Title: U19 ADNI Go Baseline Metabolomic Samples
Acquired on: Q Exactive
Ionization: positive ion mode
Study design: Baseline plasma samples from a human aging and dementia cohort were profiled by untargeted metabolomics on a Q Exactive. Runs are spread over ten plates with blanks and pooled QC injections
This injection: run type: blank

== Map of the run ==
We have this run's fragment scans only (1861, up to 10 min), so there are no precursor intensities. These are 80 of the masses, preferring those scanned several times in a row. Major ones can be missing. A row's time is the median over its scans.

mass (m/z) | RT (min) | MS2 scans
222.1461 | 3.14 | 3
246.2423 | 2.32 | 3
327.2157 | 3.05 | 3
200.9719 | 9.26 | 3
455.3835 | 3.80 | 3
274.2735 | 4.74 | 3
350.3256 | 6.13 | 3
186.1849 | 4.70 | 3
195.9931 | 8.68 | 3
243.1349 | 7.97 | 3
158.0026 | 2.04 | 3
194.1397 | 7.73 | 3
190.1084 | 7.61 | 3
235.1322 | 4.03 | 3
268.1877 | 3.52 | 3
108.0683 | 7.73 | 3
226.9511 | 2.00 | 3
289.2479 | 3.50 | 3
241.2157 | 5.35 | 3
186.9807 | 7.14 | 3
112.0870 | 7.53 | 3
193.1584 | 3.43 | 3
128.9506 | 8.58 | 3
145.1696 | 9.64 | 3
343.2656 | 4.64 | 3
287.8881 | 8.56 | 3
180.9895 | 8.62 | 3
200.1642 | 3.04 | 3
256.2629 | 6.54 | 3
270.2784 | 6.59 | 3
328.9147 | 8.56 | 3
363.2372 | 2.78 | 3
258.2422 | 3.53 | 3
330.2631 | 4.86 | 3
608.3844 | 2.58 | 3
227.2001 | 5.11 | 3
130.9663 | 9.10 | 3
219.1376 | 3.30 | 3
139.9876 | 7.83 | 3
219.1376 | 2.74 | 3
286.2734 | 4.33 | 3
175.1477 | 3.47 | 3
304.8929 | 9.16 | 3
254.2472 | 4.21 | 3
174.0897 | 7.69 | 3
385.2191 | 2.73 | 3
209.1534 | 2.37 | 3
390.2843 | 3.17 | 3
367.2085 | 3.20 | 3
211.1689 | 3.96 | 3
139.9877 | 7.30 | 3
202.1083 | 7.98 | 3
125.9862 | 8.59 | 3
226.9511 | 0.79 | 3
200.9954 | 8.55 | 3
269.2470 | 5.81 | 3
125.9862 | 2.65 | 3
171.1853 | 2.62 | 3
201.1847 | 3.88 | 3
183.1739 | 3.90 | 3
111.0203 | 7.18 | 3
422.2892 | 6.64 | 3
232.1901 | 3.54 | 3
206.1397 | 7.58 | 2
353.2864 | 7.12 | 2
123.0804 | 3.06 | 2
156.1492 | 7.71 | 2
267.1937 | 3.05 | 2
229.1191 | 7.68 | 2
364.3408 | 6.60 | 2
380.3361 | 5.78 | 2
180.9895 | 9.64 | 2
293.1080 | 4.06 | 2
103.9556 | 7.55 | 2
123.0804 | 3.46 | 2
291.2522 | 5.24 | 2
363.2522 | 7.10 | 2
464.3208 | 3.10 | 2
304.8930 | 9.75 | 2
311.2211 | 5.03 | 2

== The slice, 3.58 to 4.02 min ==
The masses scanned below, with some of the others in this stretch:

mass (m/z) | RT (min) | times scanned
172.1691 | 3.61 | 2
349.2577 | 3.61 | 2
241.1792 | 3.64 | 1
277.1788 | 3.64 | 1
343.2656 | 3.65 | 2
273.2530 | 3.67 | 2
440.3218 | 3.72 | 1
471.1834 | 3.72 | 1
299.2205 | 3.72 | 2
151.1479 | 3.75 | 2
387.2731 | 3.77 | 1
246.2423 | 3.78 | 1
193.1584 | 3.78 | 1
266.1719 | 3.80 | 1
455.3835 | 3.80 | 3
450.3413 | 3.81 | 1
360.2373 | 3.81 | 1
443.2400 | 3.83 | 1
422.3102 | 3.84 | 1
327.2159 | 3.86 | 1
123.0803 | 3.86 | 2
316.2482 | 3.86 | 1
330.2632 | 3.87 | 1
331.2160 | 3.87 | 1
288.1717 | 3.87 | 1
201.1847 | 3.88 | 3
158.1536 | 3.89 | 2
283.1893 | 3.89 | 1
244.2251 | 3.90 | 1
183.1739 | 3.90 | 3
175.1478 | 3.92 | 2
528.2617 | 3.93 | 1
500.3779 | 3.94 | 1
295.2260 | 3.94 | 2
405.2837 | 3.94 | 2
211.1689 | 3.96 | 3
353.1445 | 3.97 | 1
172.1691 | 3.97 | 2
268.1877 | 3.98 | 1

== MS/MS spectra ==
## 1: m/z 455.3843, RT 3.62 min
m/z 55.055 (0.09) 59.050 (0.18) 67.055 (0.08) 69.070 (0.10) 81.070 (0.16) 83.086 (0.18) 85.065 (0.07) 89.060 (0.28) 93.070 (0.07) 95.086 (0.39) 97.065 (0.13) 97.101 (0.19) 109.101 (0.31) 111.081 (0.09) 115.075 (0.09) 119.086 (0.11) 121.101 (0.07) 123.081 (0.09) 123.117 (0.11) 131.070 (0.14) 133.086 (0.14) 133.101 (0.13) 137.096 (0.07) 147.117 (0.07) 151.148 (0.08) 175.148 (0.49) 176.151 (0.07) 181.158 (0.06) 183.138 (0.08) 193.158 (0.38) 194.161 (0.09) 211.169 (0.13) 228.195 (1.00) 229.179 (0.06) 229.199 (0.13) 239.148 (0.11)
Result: Tentative composition C26H51N2O4+.
Peaks: 229.179: C13H25O3+; 228.195: C13H26NO2+; 211.169: C13H23O2+; 193.158: C13H21O+; 183.138: C11H19O2+; 181.158: C12H21O+; 175.148: C13H19+; 151.148: C11H19+; 147.117: C11H15+; 137.096: C9H13O+; 133.101: C10H13+; 131.070: C6H11O3+; 123.081: C8H11O+; 119.086: C9H11+; 115.075: C6H11O2+; 111.081: C7H11O+; 109.101: C8H13+; 97.101: C7H13+; 97.065: C6H9O+; 95.086: C7H11+; 93.070: C7H9+; 85.065: C5H9O+; 83.086: C6H11+; 81.070: C6H9+; 69.070: C5H9+; 67.055: C5H7+; 59.050: C3H7O+; 55.055: C4H7+

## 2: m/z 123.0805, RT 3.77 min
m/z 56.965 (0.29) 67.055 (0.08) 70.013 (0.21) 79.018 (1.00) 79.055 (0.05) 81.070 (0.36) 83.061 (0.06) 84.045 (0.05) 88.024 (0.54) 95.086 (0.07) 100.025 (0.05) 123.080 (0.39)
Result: Ion C8H11O+, likely [M+H]+ of C8H10O; structure open.
Peaks: 123.080: C8H11O+ precursor; 95.086: C7H11+ loss of CO; 81.070: C6H9+ loss of C2H2O; 79.055: C6H7+ loss of C2H4O; 79.018: C5H3O+ loss of C3H8; 67.055: C5H7+ loss of C3H4O

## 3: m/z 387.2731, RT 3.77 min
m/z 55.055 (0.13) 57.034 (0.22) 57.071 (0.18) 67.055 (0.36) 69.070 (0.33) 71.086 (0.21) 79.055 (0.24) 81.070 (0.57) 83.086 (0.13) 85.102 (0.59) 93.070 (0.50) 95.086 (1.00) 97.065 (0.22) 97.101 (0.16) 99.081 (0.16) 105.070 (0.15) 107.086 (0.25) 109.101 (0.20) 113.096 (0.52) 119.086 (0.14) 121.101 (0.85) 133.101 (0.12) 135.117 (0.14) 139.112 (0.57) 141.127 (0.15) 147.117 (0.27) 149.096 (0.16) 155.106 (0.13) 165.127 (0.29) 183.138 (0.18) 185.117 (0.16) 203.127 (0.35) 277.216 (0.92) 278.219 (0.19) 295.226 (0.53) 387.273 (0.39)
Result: Composition C21H39O6+; not identified further.
Peaks: 387.273: C21H39O6+ precursor; 295.226: C18H31O3+ loss of C3H8O3; 277.216: C18H29O2+; 203.127: C10H19O4+; 185.117: C10H17O3+; 183.138: C11H19O2+; 165.127: C11H17O+; 155.106: C9H15O2+; 149.096: C10H13O+; 147.117: C11H15+; 141.127: C9H17O+; 139.112: C9H15O+; 133.101: C10H13+; 119.086: C9H11+; 113.096: C7H13O+; 109.101: C8H13+; 107.086: C8H11+; 105.070: C8H9+; 99.081: C6H11O+; 97.101: C7H13+; 97.065: C6H9O+; 95.086: C7H11+; 93.070: C7H9+; 85.102: C6H13+; 83.086: C6H11+; 81.070: C6H9+; 79.055: C6H7+; 71.086: C5H11+; 69.070: C5H9+; 67.055: C5H7+; 57.071: C4H9+; 57.034: C3H5O+; 55.055: C4H7+

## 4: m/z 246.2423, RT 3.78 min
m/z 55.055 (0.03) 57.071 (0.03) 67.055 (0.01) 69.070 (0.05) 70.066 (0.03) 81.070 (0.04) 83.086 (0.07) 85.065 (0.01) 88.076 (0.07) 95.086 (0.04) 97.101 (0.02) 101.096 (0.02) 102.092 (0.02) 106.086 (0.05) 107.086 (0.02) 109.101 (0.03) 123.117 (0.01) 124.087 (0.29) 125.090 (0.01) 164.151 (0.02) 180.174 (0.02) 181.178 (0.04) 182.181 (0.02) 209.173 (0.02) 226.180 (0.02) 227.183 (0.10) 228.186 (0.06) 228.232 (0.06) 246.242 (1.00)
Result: Composition C14H32NO2+; not identified further.

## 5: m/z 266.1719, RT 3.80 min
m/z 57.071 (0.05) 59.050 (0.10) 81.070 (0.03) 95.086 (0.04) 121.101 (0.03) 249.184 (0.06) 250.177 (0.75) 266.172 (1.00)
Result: Tentative composition C13H25NNaO3+. This ion alone may not settle the call.

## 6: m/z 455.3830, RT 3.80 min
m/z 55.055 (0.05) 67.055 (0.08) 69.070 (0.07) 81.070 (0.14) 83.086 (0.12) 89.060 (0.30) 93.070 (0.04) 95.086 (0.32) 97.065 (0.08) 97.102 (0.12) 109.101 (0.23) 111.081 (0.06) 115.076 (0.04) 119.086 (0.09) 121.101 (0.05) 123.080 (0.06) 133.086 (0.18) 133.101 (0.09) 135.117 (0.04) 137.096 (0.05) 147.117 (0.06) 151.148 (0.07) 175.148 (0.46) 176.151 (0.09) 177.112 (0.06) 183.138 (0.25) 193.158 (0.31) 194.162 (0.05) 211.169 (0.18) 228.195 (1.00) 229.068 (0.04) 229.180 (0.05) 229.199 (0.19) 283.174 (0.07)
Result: Tentative composition C26H51N2O4+.
Peaks: 229.180: C13H25O3+; 228.195: C13H26NO2+; 211.169: C13H23O2+; 193.158: C13H21O+; 183.138: C11H19O2+; 175.148: C13H19+; 151.148: C11H19+; 147.117: C11H15+; 137.096: C9H13O+; 133.101: C10H13+; 123.080: C8H11O+; 119.086: C9H11+; 115.076: C6H11O2+; 111.081: C7H11O+; 109.101: C8H13+; 97.102: C7H13+; 97.065: C6H9O+; 95.086: C7H11+; 93.070: C7H9+; 83.086: C6H11+; 81.070: C6H9+; 69.070: C5H9+; 67.055: C5H7+; 55.055: C4H7+

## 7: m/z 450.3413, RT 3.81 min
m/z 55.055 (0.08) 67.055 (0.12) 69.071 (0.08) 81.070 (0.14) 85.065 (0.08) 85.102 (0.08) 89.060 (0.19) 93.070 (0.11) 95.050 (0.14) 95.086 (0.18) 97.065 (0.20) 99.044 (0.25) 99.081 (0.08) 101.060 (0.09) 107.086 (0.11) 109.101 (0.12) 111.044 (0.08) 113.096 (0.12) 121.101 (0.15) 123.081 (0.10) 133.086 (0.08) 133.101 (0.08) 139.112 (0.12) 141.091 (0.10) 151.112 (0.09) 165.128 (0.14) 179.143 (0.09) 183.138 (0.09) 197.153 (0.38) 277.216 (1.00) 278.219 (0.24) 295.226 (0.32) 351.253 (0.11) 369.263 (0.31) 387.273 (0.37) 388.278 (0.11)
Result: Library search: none. No formula scored well. By mass alone: 165.128 C11H17O+, 151.112 C10H15O+, 141.091 C8H13O2+, 139.112 C9H15O+, 133.101 C10H13+, 133.086 C6H13O3+, 123.081 C8H11O+, 113.096 C7H13O+, 111.044 C6H7O2+, 109.101 C8H13+, 107.086 C8H11+, 101.060 C5H9O2+, 99.081 C6H11O+, 99.044 C5H7O2+, 97.065 C6H9O+, 95.086 C7H11+, 95.050 C6H7O+, 93.070 C7H9+, 89.060 C4H9O2+, 85.102 C6H13+, 85.065 C5H9O+. Possible markers: 89.060 (polyethylene glycol unit).

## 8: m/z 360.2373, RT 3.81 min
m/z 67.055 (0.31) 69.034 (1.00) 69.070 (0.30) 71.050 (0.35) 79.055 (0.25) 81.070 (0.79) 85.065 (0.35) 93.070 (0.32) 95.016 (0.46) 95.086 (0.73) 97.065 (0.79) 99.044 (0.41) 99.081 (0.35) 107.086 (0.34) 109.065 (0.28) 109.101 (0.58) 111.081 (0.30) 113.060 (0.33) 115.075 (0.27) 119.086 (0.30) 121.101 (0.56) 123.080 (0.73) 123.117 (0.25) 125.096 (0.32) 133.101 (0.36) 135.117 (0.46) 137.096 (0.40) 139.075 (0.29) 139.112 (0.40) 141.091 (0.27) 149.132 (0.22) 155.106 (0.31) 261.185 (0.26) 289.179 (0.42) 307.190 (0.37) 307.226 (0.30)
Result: Ion C18H34NO6+, likely [M+NH4]+ of C18H30O6; structure open.
Peaks: 307.190: C18H27O4+ loss of 2 H2O + NH3; 289.179: C18H25O3+; 261.185: C17H25O2+; 155.106: C9H15O2+; 149.132: C11H17+; 141.091: C8H13O2+; 139.112: C9H15O+; 139.075: C8H11O2+; 137.096: C9H13O+; 133.101: C10H13+; 125.096: C8H13O+; 123.080: C8H11O+; 119.086: C9H11+; 115.075: C6H11O2+; 113.060: C6H9O2+; 111.081: C7H11O+; 109.101: C8H13+; 109.065: C7H9O+; 107.086: C8H11+; 99.081: C6H11O+; 99.044: C5H7O2+; 97.065: C6H9O+; 95.086: C7H11+; 93.070: C7H9+; 85.065: C5H9O+; 81.070: C6H9+; 79.055: C6H7+; 71.050: C4H7O+; 69.070: C5H9+; 69.034: C4H5O+; 67.055: C5H7+

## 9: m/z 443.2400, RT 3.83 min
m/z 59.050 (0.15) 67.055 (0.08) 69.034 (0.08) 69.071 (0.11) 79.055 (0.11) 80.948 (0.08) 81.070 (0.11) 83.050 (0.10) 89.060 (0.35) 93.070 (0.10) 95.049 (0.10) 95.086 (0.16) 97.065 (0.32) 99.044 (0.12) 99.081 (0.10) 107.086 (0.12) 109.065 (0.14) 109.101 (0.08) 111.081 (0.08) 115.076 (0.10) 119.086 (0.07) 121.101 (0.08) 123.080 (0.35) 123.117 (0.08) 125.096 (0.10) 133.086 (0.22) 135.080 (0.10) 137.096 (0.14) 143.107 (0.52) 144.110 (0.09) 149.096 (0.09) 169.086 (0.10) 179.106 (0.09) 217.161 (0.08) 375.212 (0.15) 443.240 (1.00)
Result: Tentative composition C21H40KO7+. This ion alone may not settle the call.
Peaks: 443.240: C21H40KO7+ precursor; 179.106: C11H15O2+; 169.086: C9H13O3+; 149.096: C10H13O+; 143.107: C8H15O2+; 137.096: C9H13O+; 135.080: C9H11O+; 133.086: C6H13O3+; 125.096: C8H13O+; 123.080: C8H11O+; 119.086: C9H11+; 115.076: C6H11O2+; 111.081: C7H11O+; 109.101: C8H13+; 109.065: C7H9O+; 107.086: C8H11+; 99.081: C6H11O+; 99.044: C5H7O2+; 97.065: C6H9O+; 95.086: C7H11+; 95.049: C6H7O+; 93.070: C7H9+; 89.060: C4H9O2+; 83.050: C5H7O+; 81.070: C6H9+; 79.055: C6H7+; 69.071: C5H9+; 69.034: C4H5O+; 67.055: C5H7+; 59.050: C3H7O+

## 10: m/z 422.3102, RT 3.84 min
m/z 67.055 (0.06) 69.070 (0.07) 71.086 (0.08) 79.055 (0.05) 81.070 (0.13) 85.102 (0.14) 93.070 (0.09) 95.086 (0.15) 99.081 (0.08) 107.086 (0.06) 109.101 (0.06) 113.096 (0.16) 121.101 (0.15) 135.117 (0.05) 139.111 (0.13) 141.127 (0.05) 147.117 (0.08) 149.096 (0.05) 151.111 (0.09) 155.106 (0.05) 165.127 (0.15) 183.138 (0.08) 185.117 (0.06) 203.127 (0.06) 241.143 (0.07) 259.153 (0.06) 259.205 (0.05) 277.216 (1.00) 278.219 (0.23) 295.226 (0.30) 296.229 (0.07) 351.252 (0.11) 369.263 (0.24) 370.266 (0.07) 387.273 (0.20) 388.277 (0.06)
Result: Ion C21H44NO7+, likely [M+NH4]+ of C21H40O7; structure open. Class: Fatty Acyls.
Peaks: 295.226: C18H31O3+; 277.216: C18H29O2+; 259.205: C18H27O+; 203.127: C10H19O4+; 185.117: C10H17O3+; 183.138: C11H19O2+; 165.127: C11H17O+; 155.106: C9H15O2+; 151.111: C10H15O+; 149.096: C10H13O+; 147.117: C11H15+; 141.127: C9H17O+; 139.111: C9H15O+; 113.096: C7H13O+; 109.101: C8H13+; 107.086: C8H11+; 99.081: C6H11O+; 95.086: C7H11+; 93.070: C7H9+; 85.102: C6H13+; 81.070: C6H9+; 79.055: C6H7+; 71.086: C5H11+; 69.070: C5H9+; 67.055: C5H7+

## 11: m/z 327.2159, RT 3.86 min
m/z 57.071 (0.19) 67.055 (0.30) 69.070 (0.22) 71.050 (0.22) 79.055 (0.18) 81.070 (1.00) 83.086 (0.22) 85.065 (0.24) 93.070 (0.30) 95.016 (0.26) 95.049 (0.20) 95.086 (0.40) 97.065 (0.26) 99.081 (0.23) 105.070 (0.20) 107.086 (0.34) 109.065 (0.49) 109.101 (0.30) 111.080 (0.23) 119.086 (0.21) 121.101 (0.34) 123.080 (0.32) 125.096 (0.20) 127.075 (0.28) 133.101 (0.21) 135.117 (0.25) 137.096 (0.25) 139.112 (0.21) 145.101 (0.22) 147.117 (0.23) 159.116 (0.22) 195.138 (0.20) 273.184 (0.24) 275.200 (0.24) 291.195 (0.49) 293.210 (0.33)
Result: Ion C18H31O5+, likely [M+H]+ of C18H30O5; structure open.
Peaks: 291.195: C18H27O3+ loss of 2 H2O; 273.184: C18H25O2+ loss of 3 H2O; 195.138: C12H19O2+; 159.116: C12H15+; 147.117: C11H15+; 145.101: C11H13+; 139.112: C9H15O+; 137.096: C9H13O+; 133.101: C10H13+; 127.075: C7H11O2+; 125.096: C8H13O+; 123.080: C8H11O+; 119.086: C9H11+; 111.080: C7H11O+; 109.101: C8H13+; 109.065: C7H9O+; 107.086: C8H11+; 105.070: C8H9+; 99.081: C6H11O+; 97.065: C6H9O+; 95.086: C7H11+; 95.049: C6H7O+; 93.070: C7H9+; 85.065: C5H9O+; 83.086: C6H11+; 81.070: C6H9+; 79.055: C6H7+; 71.050: C4H7O+; 69.070: C5H9+; 67.055: C5H7+; 57.071: C4H9+

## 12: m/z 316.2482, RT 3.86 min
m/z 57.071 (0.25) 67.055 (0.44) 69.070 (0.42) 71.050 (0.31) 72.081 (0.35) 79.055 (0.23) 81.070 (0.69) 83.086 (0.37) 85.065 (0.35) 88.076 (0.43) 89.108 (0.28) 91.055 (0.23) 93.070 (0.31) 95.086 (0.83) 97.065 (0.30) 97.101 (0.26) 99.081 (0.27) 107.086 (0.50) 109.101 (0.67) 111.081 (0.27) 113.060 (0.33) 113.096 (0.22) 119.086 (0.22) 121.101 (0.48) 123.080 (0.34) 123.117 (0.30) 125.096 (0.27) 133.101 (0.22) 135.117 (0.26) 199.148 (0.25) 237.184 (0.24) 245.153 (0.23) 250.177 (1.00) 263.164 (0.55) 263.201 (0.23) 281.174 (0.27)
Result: Tentative composition C17H34NO4+.
Peaks: 263.201: C17H27O2+ loss of 2 H2O + NH3; 237.184: C15H25O2+; 199.148: C15H19+; 133.101: C10H13+; 125.096: C8H13O+; 123.080: C8H11O+; 119.086: C9H11+; 113.096: C7H13O+; 113.060: C6H9O2+; 111.081: C7H11O+; 109.101: C8H13+; 107.086: C8H11+; 99.081: C6H11O+; 97.101: C7H13+; 97.065: C6H9O+; 95.086: C7H11+; 93.070: C7H9+; 91.055: C7H7+; 85.065: C5H9O+; 83.086: C6H11+; 81.070: C6H9+; 79.055: C6H7+; 71.050: C4H7O+; 69.070: C5H9+; 67.055: C5H7+; 57.071: C4H9+

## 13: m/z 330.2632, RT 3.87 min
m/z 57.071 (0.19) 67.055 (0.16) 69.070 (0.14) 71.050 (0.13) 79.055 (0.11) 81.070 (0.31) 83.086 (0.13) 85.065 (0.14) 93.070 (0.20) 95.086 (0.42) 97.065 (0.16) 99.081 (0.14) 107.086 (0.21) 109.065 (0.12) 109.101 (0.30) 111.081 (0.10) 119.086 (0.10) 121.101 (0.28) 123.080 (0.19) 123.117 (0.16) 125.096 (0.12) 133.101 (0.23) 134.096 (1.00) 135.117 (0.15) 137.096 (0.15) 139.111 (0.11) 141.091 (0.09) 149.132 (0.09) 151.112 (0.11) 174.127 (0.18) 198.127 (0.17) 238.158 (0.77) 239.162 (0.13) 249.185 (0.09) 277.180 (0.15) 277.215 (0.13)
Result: Composition C18H36NO4+; not identified further.
Peaks: 249.185: C16H25O2+; 174.127: C12H16N+; 151.112: C10H15O+; 149.132: C11H17+; 141.091: C8H13O2+; 139.111: C9H15O+; 137.096: C9H13O+; 133.101: C10H13+; 125.096: C8H13O+; 123.080: C8H11O+; 119.086: C9H11+; 111.081: C7H11O+; 109.101: C8H13+; 109.065: C7H9O+; 107.086: C8H11+; 99.081: C6H11O+; 97.065: C6H9O+; 95.086: C7H11+; 93.070: C7H9+; 85.065: C5H9O+; 83.086: C6H11+; 81.070: C6H9+; 79.055: C6H7+; 71.050: C4H7O+; 69.070: C5H9+; 67.055: C5H7+; 57.071: C4H9+

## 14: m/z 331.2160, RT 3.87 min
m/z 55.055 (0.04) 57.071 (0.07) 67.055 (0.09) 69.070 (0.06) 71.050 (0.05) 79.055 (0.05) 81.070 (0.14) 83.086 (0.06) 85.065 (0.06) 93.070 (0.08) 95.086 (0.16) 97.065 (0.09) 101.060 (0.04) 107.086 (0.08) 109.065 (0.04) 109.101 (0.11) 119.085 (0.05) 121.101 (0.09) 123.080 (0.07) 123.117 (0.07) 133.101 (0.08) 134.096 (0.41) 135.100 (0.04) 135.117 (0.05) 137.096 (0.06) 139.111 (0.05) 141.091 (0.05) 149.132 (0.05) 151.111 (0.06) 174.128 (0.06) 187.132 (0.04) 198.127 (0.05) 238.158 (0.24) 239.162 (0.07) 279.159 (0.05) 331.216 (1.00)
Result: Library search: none. No formula scored well. By mass alone: 174.128 C12H16N+, 149.132 C11H17+, 141.091 C8H13O2+, 139.111 C9H15O+, 137.096 C9H13O+, 134.096 C9H12N+, 133.101 C10H13+, 123.080 C8H11O+, 119.085 C9H11+, 109.101 C8H13+, 109.065 C7H9O+, 107.086 C8H11+, 101.060 C5H9O2+, 97.065 C6H9O+, 95.086 C7H11+, 93.070 C7H9+, 85.065 C5H9O+, 83.086 C6H11+, 81.070 C6H9+, 79.055 C6H7+, 69.070 C5H9+.

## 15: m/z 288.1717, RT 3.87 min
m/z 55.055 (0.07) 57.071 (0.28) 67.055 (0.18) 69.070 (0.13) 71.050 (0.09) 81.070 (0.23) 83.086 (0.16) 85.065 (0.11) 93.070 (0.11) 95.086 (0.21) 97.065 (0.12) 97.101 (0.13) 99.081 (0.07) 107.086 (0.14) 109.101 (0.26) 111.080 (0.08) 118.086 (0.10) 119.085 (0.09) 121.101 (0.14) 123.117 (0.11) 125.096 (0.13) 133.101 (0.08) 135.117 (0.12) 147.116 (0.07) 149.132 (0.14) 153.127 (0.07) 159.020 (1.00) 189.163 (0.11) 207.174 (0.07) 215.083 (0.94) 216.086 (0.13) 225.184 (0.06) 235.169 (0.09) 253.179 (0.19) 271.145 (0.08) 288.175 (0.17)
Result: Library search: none. Formula candidates: C14H27NO3P+, score 0.72. If right, neutral C14H26NO3P, [M+H]+. If C14H27NO3P+: fragments: 215.083 C10H16O3P+, 189.163 C14H21+, 159.020 C6H8O3P+, 149.132 C11H17+, 147.116 C11H15+, 133.101 C10H13+, 119.085 C9H11+, 109.101 C8H13+, 107.086 C8H11+, 97.101 C7H13+, 95.086 C7H11+, 93.070 C7H9+, 83.086 C6H11+, 81.070 C6H9+, 69.070 C5H9+, 67.055 C5H7+, 57.071 C4H9+, 55.055 C4H7+.

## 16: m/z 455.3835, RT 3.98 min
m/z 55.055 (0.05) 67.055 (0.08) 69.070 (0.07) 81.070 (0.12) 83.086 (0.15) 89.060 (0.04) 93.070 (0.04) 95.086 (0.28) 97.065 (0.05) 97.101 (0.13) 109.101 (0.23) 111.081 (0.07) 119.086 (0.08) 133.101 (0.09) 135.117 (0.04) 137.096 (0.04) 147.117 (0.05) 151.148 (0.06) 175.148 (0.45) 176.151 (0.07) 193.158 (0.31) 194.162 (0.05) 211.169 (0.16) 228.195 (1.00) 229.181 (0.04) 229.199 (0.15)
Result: Tentative composition C26H51N2O4+.
Peaks: 229.181: C13H25O3+; 228.195: C13H26NO2+; 211.169: C13H23O2+; 193.158: C13H21O+; 175.148: C13H19+; 151.148: C11H19+; 147.117: C11H15+; 137.096: C9H13O+; 133.101: C10H13+; 119.086: C9H11+; 111.081: C7H11O+; 109.101: C8H13+; 97.101: C7H13+; 97.065: C6H9O+; 95.086: C7H11+; 93.070: C7H9+; 83.086: C6H11+; 81.070: C6H9+; 69.070: C5H9+; 67.055: C5H7+; 55.055: C4H7+

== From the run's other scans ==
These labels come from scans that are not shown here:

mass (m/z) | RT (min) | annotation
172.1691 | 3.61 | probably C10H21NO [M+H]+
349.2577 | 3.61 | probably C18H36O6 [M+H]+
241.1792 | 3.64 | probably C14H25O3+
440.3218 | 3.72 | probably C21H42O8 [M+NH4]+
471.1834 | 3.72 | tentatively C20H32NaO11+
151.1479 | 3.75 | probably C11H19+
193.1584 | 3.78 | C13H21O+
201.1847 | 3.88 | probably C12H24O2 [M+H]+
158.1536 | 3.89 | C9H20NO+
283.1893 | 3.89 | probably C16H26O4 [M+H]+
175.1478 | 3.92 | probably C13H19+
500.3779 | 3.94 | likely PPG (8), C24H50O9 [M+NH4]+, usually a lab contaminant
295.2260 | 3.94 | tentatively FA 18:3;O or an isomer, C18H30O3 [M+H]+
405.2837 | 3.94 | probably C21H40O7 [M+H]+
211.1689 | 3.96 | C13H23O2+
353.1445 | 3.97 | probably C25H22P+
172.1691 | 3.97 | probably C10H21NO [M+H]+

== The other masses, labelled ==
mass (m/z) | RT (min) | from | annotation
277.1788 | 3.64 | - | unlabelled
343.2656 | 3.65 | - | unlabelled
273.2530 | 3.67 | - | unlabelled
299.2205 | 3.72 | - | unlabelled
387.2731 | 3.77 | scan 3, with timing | probably [M+H-H2O]+ of the molecule that gives 422.3102 (C21H40O7)
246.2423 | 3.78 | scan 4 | probably C14H32NO2+
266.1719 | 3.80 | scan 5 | tentatively C13H25NNaO3+
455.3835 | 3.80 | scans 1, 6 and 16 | tentatively C26H51N2O4+
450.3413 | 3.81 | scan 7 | unlabelled
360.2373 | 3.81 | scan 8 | probably C18H30O6 [M+NH4]+
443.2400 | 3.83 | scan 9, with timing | probably [M+K]+ of the molecule that gives 422.3102 (C21H40O7)
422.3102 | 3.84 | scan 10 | probably C21H40O7 [M+NH4]+
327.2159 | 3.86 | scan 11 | probably C18H30O5 [M+H]+
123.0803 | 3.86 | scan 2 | probably C8H10O [M+H]+
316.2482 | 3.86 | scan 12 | tentatively C17H34NO4+
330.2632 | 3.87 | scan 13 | C18H36NO4+
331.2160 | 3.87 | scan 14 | unlabelled
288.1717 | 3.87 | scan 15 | unlabelled
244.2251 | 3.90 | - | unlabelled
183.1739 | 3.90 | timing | probably [M+H-H2O]+ of the molecule that gives 201.1847 (C12H24O2)
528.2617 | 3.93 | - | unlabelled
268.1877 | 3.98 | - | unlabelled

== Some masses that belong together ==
- At 3.84 min, 3 masses probably come from one molecule, C21H40O7: 422.3102 [M+NH4]+, 443.2400 [M+K]+ and 387.2731 [M+H-H2O]+.
- At 3.88 min, 2 masses probably come from one molecule, C12H24O2: 201.1847 [M+H]+ and 183.1739 [M+H-H2O]+.